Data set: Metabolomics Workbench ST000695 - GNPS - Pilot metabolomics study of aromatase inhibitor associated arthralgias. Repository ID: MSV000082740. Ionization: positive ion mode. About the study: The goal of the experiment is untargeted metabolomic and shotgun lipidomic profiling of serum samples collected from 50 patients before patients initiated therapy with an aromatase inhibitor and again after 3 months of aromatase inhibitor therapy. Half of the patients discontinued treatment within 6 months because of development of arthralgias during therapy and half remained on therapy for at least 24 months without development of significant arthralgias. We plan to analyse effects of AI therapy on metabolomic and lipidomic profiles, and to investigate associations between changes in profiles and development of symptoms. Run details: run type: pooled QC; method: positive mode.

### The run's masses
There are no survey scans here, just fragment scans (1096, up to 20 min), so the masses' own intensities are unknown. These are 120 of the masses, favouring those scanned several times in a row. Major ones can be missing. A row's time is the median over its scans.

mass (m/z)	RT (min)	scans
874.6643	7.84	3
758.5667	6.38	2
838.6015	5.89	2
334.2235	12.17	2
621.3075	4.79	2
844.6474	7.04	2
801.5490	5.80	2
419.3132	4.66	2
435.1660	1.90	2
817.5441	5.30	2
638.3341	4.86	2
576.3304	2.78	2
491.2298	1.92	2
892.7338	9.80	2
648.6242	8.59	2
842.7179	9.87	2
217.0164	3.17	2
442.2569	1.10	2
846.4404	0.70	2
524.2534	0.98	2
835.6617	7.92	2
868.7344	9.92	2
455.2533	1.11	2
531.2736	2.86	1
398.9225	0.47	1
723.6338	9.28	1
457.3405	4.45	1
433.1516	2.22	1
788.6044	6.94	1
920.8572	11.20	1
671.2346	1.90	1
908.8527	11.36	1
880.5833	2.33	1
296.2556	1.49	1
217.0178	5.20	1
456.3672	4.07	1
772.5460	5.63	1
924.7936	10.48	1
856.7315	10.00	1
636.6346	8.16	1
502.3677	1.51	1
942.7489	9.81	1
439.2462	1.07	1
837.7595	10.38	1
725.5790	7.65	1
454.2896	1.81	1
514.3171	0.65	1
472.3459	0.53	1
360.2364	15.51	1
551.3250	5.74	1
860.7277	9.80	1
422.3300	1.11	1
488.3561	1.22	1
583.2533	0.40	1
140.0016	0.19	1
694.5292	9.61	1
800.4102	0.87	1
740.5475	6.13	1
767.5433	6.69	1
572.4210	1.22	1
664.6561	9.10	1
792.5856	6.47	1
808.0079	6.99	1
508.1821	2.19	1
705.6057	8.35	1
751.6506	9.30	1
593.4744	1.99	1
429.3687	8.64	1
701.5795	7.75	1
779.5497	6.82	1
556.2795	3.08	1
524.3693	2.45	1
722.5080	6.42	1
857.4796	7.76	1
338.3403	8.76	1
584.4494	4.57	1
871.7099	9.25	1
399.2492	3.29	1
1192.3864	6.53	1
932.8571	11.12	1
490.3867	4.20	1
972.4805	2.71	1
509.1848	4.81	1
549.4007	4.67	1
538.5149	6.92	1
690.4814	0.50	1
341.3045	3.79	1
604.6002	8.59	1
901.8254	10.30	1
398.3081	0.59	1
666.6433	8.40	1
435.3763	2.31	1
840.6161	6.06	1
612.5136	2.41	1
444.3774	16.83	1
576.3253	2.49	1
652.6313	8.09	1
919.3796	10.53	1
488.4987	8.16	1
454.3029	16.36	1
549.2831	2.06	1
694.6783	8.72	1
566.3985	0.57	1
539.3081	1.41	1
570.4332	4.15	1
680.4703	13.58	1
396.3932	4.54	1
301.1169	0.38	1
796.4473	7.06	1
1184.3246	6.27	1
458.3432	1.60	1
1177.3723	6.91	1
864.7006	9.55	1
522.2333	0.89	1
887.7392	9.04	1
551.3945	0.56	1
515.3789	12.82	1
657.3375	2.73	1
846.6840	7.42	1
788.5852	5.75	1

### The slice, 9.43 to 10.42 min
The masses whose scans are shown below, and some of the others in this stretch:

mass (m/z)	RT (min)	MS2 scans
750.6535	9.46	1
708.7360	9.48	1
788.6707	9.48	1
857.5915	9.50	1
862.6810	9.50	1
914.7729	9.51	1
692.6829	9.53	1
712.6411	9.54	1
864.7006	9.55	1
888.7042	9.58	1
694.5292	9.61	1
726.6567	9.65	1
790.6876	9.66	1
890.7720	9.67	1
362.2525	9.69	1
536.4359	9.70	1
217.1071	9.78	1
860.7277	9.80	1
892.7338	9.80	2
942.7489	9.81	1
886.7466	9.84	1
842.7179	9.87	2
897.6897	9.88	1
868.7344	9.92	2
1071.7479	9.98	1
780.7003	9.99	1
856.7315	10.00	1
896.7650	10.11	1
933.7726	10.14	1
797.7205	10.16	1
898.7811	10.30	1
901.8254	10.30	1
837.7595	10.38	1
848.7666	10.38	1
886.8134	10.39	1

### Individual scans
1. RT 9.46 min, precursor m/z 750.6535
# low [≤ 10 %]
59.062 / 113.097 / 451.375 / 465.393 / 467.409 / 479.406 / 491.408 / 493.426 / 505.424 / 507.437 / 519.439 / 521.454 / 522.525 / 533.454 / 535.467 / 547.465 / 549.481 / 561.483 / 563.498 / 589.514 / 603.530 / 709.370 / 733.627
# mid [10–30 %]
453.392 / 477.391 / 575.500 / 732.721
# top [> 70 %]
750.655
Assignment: Peaks explained: 575.500 C37H67O4+, 493.426 C31H57O4+, 491.408 C31H55O4+, 477.391 C30H53O4+, 453.392 C28H53O4+, 451.375 C28H51O4+. Lipid: TG 43:2 (C46H84O6, [M+NH4]+).

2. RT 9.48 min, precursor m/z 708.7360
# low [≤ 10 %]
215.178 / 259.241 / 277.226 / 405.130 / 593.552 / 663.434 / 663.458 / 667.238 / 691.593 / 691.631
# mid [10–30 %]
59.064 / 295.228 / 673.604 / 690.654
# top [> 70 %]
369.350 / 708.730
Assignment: Tentative formulas, best first: C50H94N+, score 0.28. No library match.

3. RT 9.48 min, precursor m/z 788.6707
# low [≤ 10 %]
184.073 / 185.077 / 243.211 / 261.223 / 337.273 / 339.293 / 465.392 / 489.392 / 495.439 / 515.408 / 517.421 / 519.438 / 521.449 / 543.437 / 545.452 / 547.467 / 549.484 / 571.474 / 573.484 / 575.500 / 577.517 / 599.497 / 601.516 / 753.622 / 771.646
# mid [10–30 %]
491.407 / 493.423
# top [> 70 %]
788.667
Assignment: Fragments: 771.646 C49H87O6+, 601.516 C39H69O4+, 573.484 C37H65O4+, 493.423 C31H57O4+, 491.407 C31H55O4+, 489.392 C31H53O4+. [M+NH4]+ of TG 46:4, C49H86O6 (rule-based lipid annotation).

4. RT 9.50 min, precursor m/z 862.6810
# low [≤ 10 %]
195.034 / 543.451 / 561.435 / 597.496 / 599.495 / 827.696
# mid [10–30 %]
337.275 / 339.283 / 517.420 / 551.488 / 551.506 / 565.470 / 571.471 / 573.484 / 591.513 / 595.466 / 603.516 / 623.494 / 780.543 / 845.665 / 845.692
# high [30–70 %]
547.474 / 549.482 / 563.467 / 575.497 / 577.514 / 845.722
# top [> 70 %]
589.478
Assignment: Assigned ions: 845.665 C55H89O6+, 603.516 C42H67O2+, 589.478 C37H65O5+, 571.471 C37H63O4+, 563.467 C35H63O5+, 547.474 C35H63O4+. Ion formula probably C55H92NO6+.

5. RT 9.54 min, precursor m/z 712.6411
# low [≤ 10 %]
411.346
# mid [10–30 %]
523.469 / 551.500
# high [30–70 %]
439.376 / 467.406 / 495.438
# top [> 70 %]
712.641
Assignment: Assigned product ions: 523.469 C33H63O4+, 495.438 C31H59O4+, 439.376 C27H51O4+. Level 3: TG 40:0 | C43H82O6 | [M+NH4]+. Sum composition; the individual chains are not resolved.

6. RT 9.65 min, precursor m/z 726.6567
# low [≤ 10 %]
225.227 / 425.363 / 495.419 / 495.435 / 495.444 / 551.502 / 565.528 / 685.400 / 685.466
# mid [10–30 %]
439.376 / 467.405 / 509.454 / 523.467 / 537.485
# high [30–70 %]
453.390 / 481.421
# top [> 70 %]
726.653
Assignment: Peaks explained: 537.485 C34H65O4+, 509.454 C32H61O4+. [M+NH4]+ of TG 41:0, C44H84O6 (rule-based lipid annotation).

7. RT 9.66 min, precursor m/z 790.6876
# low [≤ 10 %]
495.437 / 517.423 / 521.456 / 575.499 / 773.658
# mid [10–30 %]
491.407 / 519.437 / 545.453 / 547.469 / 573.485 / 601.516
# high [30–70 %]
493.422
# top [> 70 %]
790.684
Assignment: Fragments: 573.485 C37H65O4+, 519.437 C33H59O4+, 493.422 C31H57O4+, 491.407 C31H55O4+. Lipid: TG 46:3 (C49H88O6, [M+NH4]+).

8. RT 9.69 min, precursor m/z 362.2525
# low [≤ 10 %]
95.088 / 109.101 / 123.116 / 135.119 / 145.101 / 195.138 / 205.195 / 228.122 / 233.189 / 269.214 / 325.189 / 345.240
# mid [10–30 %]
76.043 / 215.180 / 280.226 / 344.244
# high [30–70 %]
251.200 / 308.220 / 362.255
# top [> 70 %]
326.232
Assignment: Likely formula C18H35NO6 ([M+H]+, ion C18H36NO6+).
Candidates for C18H35NO6 [M+H]+, with the chance of each: O=C(O)CNC(=O)CCCCCCCC(O)C(O)CCCCCCO (in silico): 0.19; other: 0.81

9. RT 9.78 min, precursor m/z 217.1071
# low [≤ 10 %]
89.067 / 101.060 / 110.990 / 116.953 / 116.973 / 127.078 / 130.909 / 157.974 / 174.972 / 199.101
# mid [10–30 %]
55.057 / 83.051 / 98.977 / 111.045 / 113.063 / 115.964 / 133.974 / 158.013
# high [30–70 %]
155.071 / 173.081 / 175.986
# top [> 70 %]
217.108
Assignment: Fragments: 173.081 C8H13O4+, 155.071 C8H11O3+, 111.045 C6H7O2+. Likely Lactone G (AA-DEG), O=C1CCCCC(=O)OCCOCCO1 or a close isomer (C10H16O5, [M+H]+).

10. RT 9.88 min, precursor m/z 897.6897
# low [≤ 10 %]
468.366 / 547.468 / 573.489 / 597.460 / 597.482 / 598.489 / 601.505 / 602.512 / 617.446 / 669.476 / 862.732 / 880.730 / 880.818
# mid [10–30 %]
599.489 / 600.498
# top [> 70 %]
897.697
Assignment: The ion is C57H94NaO6+. This ion alone may not settle the call.

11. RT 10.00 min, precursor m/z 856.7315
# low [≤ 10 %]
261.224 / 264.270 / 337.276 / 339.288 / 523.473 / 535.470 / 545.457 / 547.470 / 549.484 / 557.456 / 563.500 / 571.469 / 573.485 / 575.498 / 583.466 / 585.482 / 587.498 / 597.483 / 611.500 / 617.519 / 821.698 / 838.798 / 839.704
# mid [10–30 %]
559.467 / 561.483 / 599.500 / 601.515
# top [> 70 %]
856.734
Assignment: Fragments: 601.515 C39H69O4+, 599.500 C39H67O4+, 547.470 C35H63O4+, 535.470 C34H63O4+. The ion is C54H98NO6+.

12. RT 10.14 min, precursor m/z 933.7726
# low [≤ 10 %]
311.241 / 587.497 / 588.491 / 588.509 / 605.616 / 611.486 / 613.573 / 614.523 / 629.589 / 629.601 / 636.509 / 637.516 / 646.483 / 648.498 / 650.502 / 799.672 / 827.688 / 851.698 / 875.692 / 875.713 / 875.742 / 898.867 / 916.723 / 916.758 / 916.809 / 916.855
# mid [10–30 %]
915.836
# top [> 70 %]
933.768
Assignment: Ion formula probably C60H102NO6+. What was isolated is the M+1 isotope of that ion.

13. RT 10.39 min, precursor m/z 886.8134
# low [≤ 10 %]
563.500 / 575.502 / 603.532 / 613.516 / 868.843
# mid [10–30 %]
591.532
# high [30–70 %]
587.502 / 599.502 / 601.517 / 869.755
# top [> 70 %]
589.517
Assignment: No confident formula. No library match. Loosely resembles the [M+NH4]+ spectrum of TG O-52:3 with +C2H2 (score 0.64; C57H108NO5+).

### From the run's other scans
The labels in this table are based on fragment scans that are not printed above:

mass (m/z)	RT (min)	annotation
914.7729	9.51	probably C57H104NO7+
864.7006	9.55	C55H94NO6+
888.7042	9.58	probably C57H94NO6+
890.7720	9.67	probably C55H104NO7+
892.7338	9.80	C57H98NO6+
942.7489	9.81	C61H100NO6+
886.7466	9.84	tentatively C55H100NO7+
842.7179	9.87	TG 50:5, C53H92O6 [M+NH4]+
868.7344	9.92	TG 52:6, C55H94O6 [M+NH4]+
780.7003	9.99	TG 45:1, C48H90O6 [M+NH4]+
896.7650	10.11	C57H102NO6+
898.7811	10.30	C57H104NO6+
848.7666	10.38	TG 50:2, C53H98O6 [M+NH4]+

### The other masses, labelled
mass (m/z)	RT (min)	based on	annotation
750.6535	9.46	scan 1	TG 43:2, C46H84O6 [M+NH4]+
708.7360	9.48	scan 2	unlabelled
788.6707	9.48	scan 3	TG 46:4, C49H86O6 [M+NH4]+
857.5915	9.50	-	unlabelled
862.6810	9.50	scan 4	tentatively C55H92NO6+
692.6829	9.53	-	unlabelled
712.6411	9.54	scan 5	TG 40:0, C43H82O6 [M+NH4]+
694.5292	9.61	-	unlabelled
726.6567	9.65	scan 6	TG 41:0, C44H84O6 [M+NH4]+
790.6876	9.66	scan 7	TG 46:3, C49H88O6 [M+NH4]+
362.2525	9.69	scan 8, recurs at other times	probably C18H35NO6 [M+H]+ (perhaps background, or a peak's tail)
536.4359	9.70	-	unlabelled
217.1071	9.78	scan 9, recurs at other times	likely Lactone G (AA-DEG) or an isomer, C10H16O5 [M+H]+, usually a lab contaminant (perhaps background, or a peak's tail)
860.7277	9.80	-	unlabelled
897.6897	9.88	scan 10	probably C57H94NaO6+
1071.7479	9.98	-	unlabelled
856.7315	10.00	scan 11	probably C54H98NO6+
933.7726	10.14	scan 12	perhaps an isotope peak of C60H102NO6+
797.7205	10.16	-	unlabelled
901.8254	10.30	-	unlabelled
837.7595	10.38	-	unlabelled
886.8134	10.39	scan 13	unlabelled